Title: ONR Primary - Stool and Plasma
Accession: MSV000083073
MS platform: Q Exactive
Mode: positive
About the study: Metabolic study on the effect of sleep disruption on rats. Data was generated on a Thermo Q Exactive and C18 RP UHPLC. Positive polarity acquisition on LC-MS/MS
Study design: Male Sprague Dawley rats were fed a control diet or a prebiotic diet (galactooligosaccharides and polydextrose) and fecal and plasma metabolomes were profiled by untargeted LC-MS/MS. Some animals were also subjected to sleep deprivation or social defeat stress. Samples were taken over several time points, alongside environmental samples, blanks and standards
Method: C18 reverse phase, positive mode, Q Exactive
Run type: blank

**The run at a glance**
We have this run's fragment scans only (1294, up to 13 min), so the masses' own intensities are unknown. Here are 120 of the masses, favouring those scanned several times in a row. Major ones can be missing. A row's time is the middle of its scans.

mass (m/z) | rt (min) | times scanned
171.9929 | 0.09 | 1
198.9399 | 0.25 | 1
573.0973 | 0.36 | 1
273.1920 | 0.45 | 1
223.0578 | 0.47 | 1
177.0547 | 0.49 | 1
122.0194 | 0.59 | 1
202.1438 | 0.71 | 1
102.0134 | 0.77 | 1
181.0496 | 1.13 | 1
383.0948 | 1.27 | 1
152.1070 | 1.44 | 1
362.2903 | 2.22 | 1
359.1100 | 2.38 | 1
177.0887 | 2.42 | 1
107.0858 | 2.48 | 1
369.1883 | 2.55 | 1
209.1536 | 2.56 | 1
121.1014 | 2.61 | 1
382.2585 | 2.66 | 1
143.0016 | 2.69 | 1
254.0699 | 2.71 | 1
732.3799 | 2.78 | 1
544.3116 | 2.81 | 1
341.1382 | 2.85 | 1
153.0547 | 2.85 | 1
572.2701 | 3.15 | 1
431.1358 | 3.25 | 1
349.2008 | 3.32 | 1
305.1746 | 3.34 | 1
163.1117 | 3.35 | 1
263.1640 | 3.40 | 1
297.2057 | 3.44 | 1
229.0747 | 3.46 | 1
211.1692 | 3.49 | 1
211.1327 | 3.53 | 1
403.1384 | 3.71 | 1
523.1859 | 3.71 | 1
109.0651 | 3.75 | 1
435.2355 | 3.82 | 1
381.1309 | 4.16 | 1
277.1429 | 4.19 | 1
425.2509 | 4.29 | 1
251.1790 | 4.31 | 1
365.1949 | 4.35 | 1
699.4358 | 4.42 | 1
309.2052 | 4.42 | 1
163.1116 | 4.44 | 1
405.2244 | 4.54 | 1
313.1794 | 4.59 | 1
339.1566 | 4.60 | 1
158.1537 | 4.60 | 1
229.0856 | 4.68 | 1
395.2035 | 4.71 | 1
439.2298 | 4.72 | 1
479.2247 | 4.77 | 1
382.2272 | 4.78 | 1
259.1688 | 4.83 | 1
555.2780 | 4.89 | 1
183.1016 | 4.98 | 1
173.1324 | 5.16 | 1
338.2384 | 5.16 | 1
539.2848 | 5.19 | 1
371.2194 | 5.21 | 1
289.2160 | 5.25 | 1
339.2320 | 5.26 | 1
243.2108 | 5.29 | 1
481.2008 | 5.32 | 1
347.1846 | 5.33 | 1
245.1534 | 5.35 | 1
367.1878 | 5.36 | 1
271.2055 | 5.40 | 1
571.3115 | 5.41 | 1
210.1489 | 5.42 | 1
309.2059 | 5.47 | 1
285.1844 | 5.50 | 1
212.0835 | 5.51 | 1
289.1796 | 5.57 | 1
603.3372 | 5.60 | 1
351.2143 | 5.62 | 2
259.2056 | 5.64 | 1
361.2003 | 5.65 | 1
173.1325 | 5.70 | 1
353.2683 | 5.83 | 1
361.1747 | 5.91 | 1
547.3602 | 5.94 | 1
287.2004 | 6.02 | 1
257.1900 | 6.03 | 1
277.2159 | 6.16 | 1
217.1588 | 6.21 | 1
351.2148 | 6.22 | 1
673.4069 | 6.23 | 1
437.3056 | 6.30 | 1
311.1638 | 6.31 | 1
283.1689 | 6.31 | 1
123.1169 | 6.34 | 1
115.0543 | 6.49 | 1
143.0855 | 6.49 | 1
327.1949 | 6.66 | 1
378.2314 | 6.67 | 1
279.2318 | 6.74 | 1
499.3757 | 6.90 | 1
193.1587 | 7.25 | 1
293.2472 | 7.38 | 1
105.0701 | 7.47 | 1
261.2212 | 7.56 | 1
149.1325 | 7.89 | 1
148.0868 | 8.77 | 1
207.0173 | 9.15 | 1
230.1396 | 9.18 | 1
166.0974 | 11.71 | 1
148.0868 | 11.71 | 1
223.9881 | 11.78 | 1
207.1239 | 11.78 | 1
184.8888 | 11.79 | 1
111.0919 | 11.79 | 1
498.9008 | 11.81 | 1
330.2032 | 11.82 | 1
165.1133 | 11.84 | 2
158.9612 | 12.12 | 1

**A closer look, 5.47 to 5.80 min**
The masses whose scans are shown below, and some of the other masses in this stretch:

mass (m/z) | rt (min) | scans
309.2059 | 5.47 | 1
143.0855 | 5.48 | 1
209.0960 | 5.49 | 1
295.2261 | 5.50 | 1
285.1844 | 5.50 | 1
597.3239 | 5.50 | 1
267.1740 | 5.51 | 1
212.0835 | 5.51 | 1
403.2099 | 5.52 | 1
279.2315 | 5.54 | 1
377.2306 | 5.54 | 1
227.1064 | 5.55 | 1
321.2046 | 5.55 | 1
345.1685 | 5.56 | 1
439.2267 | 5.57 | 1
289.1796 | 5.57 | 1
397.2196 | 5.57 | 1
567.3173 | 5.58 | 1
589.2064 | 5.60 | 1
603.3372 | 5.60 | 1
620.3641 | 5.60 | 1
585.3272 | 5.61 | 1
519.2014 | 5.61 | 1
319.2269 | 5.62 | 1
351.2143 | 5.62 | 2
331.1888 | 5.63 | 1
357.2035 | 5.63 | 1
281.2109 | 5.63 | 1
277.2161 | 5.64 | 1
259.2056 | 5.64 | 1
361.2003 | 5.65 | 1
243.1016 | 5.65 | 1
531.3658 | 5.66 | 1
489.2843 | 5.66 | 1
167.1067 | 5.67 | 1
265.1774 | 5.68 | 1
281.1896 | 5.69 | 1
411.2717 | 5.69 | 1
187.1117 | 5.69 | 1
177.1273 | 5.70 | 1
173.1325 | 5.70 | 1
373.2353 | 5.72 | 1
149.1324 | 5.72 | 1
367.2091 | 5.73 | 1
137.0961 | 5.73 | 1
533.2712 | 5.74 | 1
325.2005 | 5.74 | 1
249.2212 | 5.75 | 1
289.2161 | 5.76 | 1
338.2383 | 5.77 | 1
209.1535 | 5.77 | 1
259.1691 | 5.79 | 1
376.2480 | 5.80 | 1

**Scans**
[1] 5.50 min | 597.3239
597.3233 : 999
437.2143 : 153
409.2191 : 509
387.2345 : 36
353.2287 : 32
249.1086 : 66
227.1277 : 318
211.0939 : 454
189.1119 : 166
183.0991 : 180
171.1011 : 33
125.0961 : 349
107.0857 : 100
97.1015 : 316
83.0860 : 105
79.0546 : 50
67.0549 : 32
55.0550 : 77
Best ion formula, uncertain: C29H50NaO11+.
Peaks:
  55.0550 C4H7+
  67.0549 C5H7+
  79.0546 C6H7+
  83.0860 C6H11+
  97.1015 C7H13+
  107.0857 C8H11+
  125.0961 C8H13O+
  171.1011 C9H15O3+
  183.0991 C8H16NaO3+
  189.1119 C9H17O4+
  211.0939 C9H16NaO4+
  227.1277 C12H19O4+
  409.2191 C20H34NaO7+
  437.2143 C21H34NaO8+
  597.3233 C29H50NaO11+ precursor

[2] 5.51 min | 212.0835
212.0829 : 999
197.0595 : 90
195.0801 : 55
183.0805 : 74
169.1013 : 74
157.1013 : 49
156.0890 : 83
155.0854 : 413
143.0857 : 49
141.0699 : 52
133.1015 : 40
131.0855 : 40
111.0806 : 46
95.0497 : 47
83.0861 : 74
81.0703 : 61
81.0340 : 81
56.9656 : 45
Low-mass fragments fit 155.0854 C12H11+, 143.0857 C11H11+, 141.0699 C11H9+, 133.1015 C10H13+, 131.0855 C10H11+, 111.0806 C7H11O+, 95.0497 C6H7O+, 83.0861 C6H11+, 81.0703 C6H9+, 81.0340 C5H5O+.

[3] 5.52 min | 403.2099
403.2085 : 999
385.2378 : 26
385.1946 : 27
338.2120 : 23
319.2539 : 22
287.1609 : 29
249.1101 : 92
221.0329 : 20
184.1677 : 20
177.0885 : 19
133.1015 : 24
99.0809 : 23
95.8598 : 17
Low-mass fragments fit 133.1015 C10H13+, 99.0809 C6H11O+.

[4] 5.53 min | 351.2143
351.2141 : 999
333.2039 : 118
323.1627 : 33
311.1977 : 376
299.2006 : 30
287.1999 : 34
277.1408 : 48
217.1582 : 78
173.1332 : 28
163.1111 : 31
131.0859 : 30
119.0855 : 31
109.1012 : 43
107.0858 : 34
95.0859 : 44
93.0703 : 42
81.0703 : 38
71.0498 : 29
Best ion formula, uncertain: C18H32NaO5+. The call may need more than this one scan.
Peaks:
  71.0498 C4H7O+
  81.0703 C6H9+
  93.0703 C7H9+
  95.0859 C7H11+
  107.0858 C8H11+
  109.1012 C8H13+
  119.0855 C9H11+
  131.0859 C10H11+
  163.1111 C11H15O+
  173.1332 C13H17+
  217.1582 C15H21O+
  277.1408 C14H22NaO4+ (C4H10O lost)
  333.2039 C18H30NaO4+ (H2O lost)
  351.2141 C18H32NaO5+ precursor

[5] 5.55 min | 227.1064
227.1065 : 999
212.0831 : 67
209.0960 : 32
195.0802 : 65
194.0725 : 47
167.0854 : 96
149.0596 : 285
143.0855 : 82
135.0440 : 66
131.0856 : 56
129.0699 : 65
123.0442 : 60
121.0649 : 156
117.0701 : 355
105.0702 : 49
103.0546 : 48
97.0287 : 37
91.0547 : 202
The ion is C15H15O2+. Class: Stilbenes. Possibly formed in the source.
Peaks:
  91.0547 C7H7+
  97.0287 C5H5O2+
  103.0546 C8H7+
  105.0702 C8H9+
  117.0701 C9H9+
  121.0649 C8H9O+
  123.0442 C7H7O2+
  129.0699 C10H9+ (C5H6O2 lost)
  131.0856 C10H11+ (C5H4O2 lost)
  135.0440 C8H7O2+ (C7H8 lost)
  143.0855 C11H11+ (C4H4O2 lost)
  149.0596 C9H9O2+ (C6H6 lost)
  167.0854 C13H11+ (C2H4O2 lost)
  194.0725 C14H10O+•
  195.0802 C14H11O+ (CH4O lost)
  209.0960 C15H13O+ (H2O lost)
  212.0831 C14H12O2+•
  227.1065 C15H15O2+ precursor

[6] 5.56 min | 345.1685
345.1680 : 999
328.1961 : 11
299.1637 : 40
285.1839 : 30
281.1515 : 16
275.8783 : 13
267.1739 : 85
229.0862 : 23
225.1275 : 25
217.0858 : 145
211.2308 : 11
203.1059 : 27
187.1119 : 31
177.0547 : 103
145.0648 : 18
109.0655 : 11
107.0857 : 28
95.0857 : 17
Neutral losses: CH2O2 to 299.1637. Low-mass fragments fit 107.0857 C8H11+, 95.0857 C7H11+.

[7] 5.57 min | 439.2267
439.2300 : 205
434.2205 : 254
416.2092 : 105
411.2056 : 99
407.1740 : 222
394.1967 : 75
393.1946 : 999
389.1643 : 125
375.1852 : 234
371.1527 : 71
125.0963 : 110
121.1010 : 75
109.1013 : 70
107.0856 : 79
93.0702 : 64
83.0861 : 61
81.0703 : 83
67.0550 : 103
Low-mass fragments fit 125.0963 C8H13O+, 121.1010 C9H13+, 109.1013 C8H13+, 107.0856 C8H11+, 93.0702 C7H9+, 83.0861 C6H11+, 81.0703 C6H9+.

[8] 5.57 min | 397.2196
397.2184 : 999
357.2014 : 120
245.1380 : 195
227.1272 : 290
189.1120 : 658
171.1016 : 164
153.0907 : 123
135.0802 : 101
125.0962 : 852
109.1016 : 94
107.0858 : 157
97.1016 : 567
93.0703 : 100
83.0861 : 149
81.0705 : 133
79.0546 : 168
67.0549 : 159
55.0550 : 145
Formula candidates: C19H34NaO7+ 0.26. Low-mass fragments fit 171.1016 C9H15O3+, 135.0802 C9H11O+, 125.0962 C8H13O+, 109.1016 C8H13+, 107.0858 C8H11+, 97.1016 C7H13+, 93.0703 C7H9+, 83.0861 C6H11+, 81.0705 C6H9+, 79.0546 C6H7+.

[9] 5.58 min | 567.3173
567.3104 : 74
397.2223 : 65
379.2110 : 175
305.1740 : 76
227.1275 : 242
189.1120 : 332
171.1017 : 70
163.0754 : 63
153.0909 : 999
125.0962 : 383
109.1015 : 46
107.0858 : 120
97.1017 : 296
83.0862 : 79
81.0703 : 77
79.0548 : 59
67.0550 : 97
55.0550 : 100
Best ion formula, uncertain: C30H47O10+. Another ion of the same compound would help confirm this.
Peaks:
  55.0550 C4H7+
  67.0550 C5H7+
  79.0548 C6H7+
  81.0703 C6H9+
  83.0862 C6H11+
  97.1017 C7H13+
  107.0858 C8H11+
  109.1015 C8H13+
  125.0962 C8H13O+
  153.0909 C9H13O2+
  163.0754 C10H11O2+
  171.1017 C9H15O3+
  189.1120 C9H17O4+
  227.1275 C12H19O4+
  379.2110 C21H31O6+
  397.2223 C21H33O7+
  567.3104 C30H47O10+ precursor

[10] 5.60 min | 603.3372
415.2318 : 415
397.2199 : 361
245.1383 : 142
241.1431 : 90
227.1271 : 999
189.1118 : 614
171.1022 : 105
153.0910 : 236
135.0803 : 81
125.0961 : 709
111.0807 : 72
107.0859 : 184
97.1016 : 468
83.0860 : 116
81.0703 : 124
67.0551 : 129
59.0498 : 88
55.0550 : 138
The ion is C30H51O12+.
Peaks:
  55.0550 C4H7+
  59.0498 C3H7O+
  67.0551 C5H7+
  81.0703 C6H9+
  83.0860 C6H11+
  97.1016 C7H13+
  107.0859 C8H11+
  111.0807 C7H11O+
  125.0961 C8H13O+
  135.0803 C9H11O+
  153.0910 C9H13O2+
  171.1022 C9H15O3+
  189.1118 C9H17O4+
  241.1431 C13H21O4+
  245.1383 C12H21O5+

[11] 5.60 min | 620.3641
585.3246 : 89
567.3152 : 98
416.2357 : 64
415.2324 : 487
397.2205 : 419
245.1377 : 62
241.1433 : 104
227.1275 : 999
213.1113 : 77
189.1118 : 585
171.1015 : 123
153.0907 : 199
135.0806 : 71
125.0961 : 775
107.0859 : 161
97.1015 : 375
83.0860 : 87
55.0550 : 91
Best ion formula, uncertain: C30H54NO12+.
Peaks:
  55.0550 C4H7+
  83.0860 C6H11+
  97.1015 C7H13+
  107.0859 C8H11+
  125.0961 C8H13O+
  135.0806 C9H11O+
  153.0907 C9H13O2+
  171.1015 C9H15O3+
  189.1118 C9H17O4+
  227.1275 C12H19O4+
  241.1433 C13H21O4+
  415.2324 C21H35O8+

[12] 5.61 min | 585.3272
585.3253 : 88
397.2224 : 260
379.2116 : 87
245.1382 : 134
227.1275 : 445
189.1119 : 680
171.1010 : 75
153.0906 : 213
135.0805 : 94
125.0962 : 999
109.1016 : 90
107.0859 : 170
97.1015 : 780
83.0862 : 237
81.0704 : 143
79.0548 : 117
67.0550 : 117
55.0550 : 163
Best ion formula, uncertain: C30H49O11+.
Peaks:
  55.0550 C4H7+
  67.0550 C5H7+
  79.0548 C6H7+
  81.0704 C6H9+
  83.0862 C6H11+
  97.1015 C7H13+
  107.0859 C8H11+
  109.1016 C8H13+
  125.0962 C8H13O+
  135.0805 C9H11O+
  153.0906 C9H13O2+
  171.1010 C9H15O3+
  189.1119 C9H17O4+
  227.1275 C12H19O4+
  245.1382 C12H21O5+
  379.2116 C21H31O6+
  397.2224 C21H33O7+
  585.3253 C30H49O11+ precursor

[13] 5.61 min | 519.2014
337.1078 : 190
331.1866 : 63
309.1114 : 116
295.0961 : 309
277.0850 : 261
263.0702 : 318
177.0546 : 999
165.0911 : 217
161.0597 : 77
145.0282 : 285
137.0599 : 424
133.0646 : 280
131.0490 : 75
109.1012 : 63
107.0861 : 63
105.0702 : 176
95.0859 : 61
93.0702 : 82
Best ion formula, uncertain: C30H31O8+.
Peaks:
  93.0702 C7H9+
  95.0859 C7H11+
  105.0702 C8H9+
  107.0861 C8H11+
  109.1012 C8H13+
  131.0490 C9H7O+
  133.0646 C9H9O+
  137.0599 C8H9O2+
  145.0282 C9H5O2+
  161.0597 C10H9O2+
  165.0911 C10H13O2+
  177.0546 C10H9O3+
  263.0702 C17H11O3+
  295.0961 C18H15O4+
  337.1078 C20H17O5+

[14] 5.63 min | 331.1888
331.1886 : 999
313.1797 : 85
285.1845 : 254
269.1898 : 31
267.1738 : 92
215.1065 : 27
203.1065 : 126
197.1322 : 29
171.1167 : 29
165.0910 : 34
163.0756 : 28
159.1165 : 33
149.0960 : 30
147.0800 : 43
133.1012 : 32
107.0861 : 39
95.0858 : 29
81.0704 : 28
Neutral losses: H2O to 313.1797, CH2O2 to 285.1845, CH2O2 + H2O to 267.1738. Low-mass fragments fit 171.1167 C13H15+, 149.0960 C10H13O+, 133.1012 C10H13+, 107.0861 C8H11+, 95.0858 C7H11+, 81.0704 C6H9+.

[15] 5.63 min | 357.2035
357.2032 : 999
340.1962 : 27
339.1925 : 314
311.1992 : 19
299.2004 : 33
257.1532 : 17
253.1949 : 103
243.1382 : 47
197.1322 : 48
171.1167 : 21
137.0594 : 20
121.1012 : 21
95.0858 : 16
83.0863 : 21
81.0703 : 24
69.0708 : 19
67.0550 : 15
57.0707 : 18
Ion C20H30NaO4+, likely [M+Na]+ of C20H30O4; structure open.

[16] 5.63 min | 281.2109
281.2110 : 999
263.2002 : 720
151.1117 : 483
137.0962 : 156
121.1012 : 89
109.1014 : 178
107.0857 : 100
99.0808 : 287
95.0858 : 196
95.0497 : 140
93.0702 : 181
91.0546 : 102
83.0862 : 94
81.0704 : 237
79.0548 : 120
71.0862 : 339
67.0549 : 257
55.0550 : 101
Ion C17H29O3+, likely [M+H]+ of C17H28O3; structure open.
Peaks:
  55.0550 C4H7+
  67.0549 C5H7+
  71.0862 C5H11+
  79.0548 C6H7+
  81.0704 C6H9+
  83.0862 C6H11+
  91.0546 C7H7+
  93.0702 C7H9+
  95.0497 C6H7O+
  95.0858 C7H11+
  99.0808 C6H11O+
  107.0857 C8H11+
  109.1014 C8H13+
  121.1012 C9H13+
  137.0962 C9H13O+
  151.1117 C10H15O+
  263.2002 C17H27O2+ (H2O lost)
  281.2110 C17H29O3+ precursor
Ranked candidates for C17H28O3 [M+H]+:
  34% 5-Pentyl-2-furanoctanoic acid, CCCCCc1ccc(CCCCCCCC(=O)O)o1
  66% other

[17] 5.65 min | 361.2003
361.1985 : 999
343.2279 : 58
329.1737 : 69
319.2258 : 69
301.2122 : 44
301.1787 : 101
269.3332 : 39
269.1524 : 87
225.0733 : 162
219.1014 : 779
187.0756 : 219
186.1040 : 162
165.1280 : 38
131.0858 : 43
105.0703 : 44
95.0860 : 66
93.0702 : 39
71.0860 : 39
Formula candidates: C21H29O5+ 0.64. If C21H29O5+: fragment formulas: 219.1014 C13H15O3+, 187.0756 C12H11O2+, 165.1280 C11H17O+, 131.0858 C10H11+, 105.0703 C8H9+, 95.0860 C7H11+, 93.0702 C7H9+, 71.0860 C5H11+. Neutral losses: C2H4O2 to 301.1787.

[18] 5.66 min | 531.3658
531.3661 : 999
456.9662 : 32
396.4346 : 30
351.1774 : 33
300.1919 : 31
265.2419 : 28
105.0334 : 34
Best ion formula, uncertain: C30H52NaO6+. Another ion of the same compound would help confirm this.
Peaks:
  105.0334 C7H5O+
  351.1774 C17H28NaO6+
  531.3661 C30H52NaO6+ precursor

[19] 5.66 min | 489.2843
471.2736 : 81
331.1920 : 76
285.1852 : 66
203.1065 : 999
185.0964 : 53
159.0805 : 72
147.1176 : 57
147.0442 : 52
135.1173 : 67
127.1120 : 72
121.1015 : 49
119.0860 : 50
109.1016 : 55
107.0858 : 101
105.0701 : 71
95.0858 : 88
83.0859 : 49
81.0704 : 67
The ion is C28H41O7+.
Peaks:
  81.0704 C6H9+
  83.0859 C6H11+
  95.0858 C7H11+
  105.0701 C8H9+
  107.0858 C8H11+
  109.1016 C8H13+
  119.0860 C9H11+
  121.1015 C9H13+
  127.1120 C8H15O+
  135.1173 C10H15+
  147.0442 C9H7O2+
  147.1176 C11H15+
  159.0805 C11H11O+
  185.0964 C13H13O+
  203.1065 C13H15O2+
  285.1852 C19H25O2+
  471.2736 C28H39O6+ (H2O lost)

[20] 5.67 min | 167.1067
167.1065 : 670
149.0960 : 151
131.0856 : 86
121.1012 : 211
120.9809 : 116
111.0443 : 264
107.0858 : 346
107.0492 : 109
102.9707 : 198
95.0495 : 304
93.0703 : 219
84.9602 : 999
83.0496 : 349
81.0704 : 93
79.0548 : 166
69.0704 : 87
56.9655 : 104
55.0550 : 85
Ion C10H15O2+, likely [M+H]+ of C10H14O2; structure open.
Peaks:
  55.0550 C4H7+
  69.0704 C5H9+ (C5H6O2 lost)
  79.0548 C6H7+ (C4H8O2 lost)
  81.0704 C6H9+ (C4H6O2 lost)
  83.0496 C5H7O+ (C5H8O lost)
  93.0703 C7H9+ (C3H6O2 lost)
  95.0495 C6H7O+ (C4H8O lost)
  107.0492 C7H7O+ (C3H8O lost)
  107.0858 C8H11+ (C2H4O2 lost)
  111.0443 C6H7O2+ (C4H8 lost)
  121.1012 C9H13+ (CH2O2 lost)
  131.0856 C10H11+ (2 H2O lost)
  149.0960 C10H13O+ (H2O lost)
  167.1065 C10H15O2+ precursor

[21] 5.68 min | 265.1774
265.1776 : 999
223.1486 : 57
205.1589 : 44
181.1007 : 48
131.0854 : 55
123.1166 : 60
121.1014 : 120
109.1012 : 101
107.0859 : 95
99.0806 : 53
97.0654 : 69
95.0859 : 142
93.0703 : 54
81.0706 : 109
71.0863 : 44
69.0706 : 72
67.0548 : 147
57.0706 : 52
Best ion formula, uncertain: C12H21N6O+. Another ion of the same compound would help confirm this.
Peaks:
  57.0706 C4H9+
  67.0548 C5H7+
  69.0706 C5H9+
  71.0863 C5H11+
  81.0706 C6H9+
  93.0703 C7H9+
  95.0859 C7H11+
  97.0654 C6H9O+
  99.0806 C6H11O+
  107.0859 C8H11+
  109.1012 C8H13+
  265.1776 C12H21N6O+ precursor

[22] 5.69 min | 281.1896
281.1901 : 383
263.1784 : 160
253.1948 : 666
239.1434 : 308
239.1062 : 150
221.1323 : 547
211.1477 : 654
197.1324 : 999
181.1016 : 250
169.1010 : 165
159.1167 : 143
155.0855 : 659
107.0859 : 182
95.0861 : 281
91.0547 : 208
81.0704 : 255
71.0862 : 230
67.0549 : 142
The ion is C20H25O+. Class: Prenol lipids.
Peaks:
  67.0549 C5H7+
  71.0862 C5H11+
  81.0704 C6H9+
  91.0547 C7H7+
  95.0861 C7H11+
  107.0859 C8H11+
  155.0855 C12H11+
  159.1167 C12H15+
  169.1010 C13H13+
  181.1016 C14H13+
  197.1324 C15H17+ (C5H8O lost)
  211.1477 C16H19+ (C4H6O lost)
  221.1323 C17H17+ (C3H8O lost)
  239.1434 C17H19O+ (C3H6 lost)
  253.1948 C19H25+ (CO lost)
  281.1901 C20H25O+ precursor

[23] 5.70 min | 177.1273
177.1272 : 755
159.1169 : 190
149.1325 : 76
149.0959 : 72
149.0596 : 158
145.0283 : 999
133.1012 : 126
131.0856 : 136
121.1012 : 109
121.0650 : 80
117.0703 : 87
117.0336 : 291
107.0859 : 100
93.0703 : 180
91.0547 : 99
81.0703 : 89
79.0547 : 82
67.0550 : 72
The ion is C12H17O+.

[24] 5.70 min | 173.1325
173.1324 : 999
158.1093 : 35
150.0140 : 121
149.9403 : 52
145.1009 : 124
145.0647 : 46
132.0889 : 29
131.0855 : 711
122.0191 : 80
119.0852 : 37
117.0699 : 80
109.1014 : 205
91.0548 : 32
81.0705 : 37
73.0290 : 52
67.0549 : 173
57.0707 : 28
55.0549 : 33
The ion is C13H17+. This scan alone may not settle the call.
Peaks:
  55.0549 C4H7+
  67.0549 C5H7+
  81.0705 C6H9+ (C7H8 lost)
  91.0548 C7H7+ (C6H10 lost)
  109.1014 C8H13+ (C5H4 lost)
  117.0699 C9H9+ (C4H8 lost)
  119.0852 C9H11+ (C4H6 lost)
  131.0855 C10H11+ (C3H6 lost)
  145.1009 C11H13+ (C2H4 lost)
  173.1324 C13H17+ precursor
Ranked candidates for C13H18O [M+H-H2O]+:
  7% 1,4,4-trimethyl-2,3-dihydronaphthalen-1-ol, CC1(C)CCC(C)(O)c2ccccc21
  4% 2-(5,6,7,8-tetrahydronaphthalen-2-yl)propan-2-ol, CC(C)(O)c1ccc2c(c1)CCCC2
  3% 2-(5,6,7,8-tetrahydronaphthalen-1-yl)propan-2-ol, CC(C)(O)c1cccc2c1CCCC2
  86% other

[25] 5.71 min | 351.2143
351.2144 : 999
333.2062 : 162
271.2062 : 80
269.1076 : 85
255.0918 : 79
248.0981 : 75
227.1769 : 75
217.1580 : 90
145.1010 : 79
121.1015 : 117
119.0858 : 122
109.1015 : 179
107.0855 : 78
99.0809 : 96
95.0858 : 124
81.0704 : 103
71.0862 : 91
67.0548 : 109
Best ion formula, uncertain: C18H32NaO5+. The call may need more than this one scan.
Peaks:
  67.0548 C5H7+
  71.0862 C5H11+
  81.0704 C6H9+
  95.0858 C7H11+
  99.0809 C6H11O+
  107.0855 C8H11+
  109.1015 C8H13+
  119.0858 C9H11+
  121.1015 C9H13+
  145.1010 C11H13+
  351.2144 C18H32NaO5+ precursor

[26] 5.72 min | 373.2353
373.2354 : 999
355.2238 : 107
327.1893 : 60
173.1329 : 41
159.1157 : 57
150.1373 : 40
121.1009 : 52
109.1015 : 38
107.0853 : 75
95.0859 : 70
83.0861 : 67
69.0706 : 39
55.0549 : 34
Best ion formula, uncertain: C21H34NaO4+.
Peaks:
  55.0549 C4H7+
  69.0706 C5H9+
  83.0861 C6H11+
  95.0859 C7H11+
  107.0853 C8H11+
  109.1015 C8H13+
  121.1009 C9H13+
  173.1329 C13H17+
  355.2238 C21H32NaO3+ (H2O lost)
  373.2354 C21H34NaO4+ precursor

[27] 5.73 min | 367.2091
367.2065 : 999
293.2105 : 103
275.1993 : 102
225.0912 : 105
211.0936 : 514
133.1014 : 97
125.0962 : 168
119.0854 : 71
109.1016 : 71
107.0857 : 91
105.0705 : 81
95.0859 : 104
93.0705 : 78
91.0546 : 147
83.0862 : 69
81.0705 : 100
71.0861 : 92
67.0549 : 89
Neutral losses: C2H2O3 to 293.2105. Low-mass fragments fit 133.1014 C10H13+, 125.0962 C8H13O+, 119.0854 C9H11+, 109.1016 C8H13+, 107.0857 C8H11+, 95.0859 C7H11+, 93.0705 C7H9+, 91.0546 C7H7+, 81.0705 C6H9+.

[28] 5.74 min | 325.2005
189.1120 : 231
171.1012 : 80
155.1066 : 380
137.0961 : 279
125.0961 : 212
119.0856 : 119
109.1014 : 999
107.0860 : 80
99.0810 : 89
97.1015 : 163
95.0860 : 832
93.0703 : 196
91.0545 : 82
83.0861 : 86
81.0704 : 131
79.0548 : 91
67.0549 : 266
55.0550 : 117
Best ion formula, uncertain: C18H29O5+.
Peaks:
  55.0550 C4H7+
  67.0549 C5H7+
  79.0548 C6H7+
  81.0704 C6H9+
  83.0861 C6H11+
  91.0545 C7H7+
  93.0703 C7H9+
  95.0860 C7H11+
  97.1015 C7H13+
  99.0810 C6H11O+
  107.0860 C8H11+
  109.1014 C8H13+
  119.0856 C9H11+
  125.0961 C8H13O+
  137.0961 C9H13O+
  155.1066 C9H15O2+
  171.1012 C9H15O3+
  189.1120 C9H17O4+

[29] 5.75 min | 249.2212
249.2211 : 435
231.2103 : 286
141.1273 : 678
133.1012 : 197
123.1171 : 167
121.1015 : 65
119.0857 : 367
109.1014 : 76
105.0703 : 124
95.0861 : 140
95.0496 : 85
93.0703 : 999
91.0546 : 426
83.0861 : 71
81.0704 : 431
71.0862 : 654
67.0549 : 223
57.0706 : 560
The ion is C17H29O+.
Peaks:
  57.0706 C4H9+
  67.0549 C5H7+
  71.0862 C5H11+
  81.0704 C6H9+
  83.0861 C6H11+
  91.0546 C7H7+
  93.0703 C7H9+
  95.0496 C6H7O+
  95.0861 C7H11+
  105.0703 C8H9+
  109.1014 C8H13+
  119.0857 C9H11+
  121.1015 C9H13+
  123.1171 C9H15+
  133.1012 C10H13+
  141.1273 C9H17O+
  231.2103 C17H27+ (H2O lost)
  249.2211 C17H29O+ precursor

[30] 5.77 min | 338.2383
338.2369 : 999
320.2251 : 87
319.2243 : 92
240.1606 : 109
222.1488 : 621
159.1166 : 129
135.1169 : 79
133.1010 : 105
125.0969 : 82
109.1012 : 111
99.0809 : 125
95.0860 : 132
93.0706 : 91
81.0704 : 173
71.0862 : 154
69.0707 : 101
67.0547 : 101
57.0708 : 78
Best ion formula, uncertain: C18H34NaO4+. The selected precursor is its M+1 isotope peak.

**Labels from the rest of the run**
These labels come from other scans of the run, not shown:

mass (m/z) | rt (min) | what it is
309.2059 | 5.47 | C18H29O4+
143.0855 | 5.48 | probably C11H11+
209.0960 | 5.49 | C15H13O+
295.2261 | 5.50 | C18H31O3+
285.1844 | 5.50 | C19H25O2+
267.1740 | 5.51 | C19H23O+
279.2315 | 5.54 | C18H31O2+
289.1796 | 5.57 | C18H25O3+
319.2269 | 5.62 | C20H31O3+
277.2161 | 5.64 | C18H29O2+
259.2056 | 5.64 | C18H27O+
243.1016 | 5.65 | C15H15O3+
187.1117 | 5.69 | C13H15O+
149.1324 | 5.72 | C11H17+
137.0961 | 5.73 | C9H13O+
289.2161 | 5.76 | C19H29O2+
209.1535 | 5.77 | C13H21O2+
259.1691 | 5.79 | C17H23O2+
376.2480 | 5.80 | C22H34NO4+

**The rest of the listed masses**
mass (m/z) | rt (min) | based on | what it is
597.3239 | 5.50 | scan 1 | tentatively C29H50NaO11+
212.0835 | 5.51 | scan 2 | unassigned
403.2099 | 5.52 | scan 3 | unassigned
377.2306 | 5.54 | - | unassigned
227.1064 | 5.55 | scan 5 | C15H15O2+
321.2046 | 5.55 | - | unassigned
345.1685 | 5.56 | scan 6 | unassigned
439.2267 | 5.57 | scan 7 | unassigned
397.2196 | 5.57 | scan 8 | unassigned
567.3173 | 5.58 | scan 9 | tentatively C30H47O10+
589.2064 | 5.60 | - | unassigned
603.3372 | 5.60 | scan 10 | C30H51O12+
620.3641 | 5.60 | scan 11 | tentatively C30H54NO12+
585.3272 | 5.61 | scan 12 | tentatively C30H49O11+
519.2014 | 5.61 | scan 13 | tentatively C30H31O8+
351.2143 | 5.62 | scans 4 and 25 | tentatively C18H32NaO5+
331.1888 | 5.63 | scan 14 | unassigned
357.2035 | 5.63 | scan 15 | probably C20H30O4 [M+Na]+
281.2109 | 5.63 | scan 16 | probably C17H28O3 [M+H]+
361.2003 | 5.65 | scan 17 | unassigned
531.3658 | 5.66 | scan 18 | tentatively C30H52NaO6+
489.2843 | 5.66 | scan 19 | C28H41O7+
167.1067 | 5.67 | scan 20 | probably C10H14O2 [M+H]+
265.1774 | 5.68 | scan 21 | tentatively C12H21N6O+
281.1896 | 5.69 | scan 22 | C20H25O+
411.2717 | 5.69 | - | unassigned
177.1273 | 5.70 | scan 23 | probably C12H17O+
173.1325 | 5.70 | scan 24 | probably C13H17+
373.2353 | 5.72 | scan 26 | tentatively C21H34NaO4+
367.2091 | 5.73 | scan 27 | unassigned
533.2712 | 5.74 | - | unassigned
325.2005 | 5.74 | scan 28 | tentatively C18H29O5+
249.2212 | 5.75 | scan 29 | C17H29O+
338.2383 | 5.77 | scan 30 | perhaps an isotope peak of C18H34NaO4+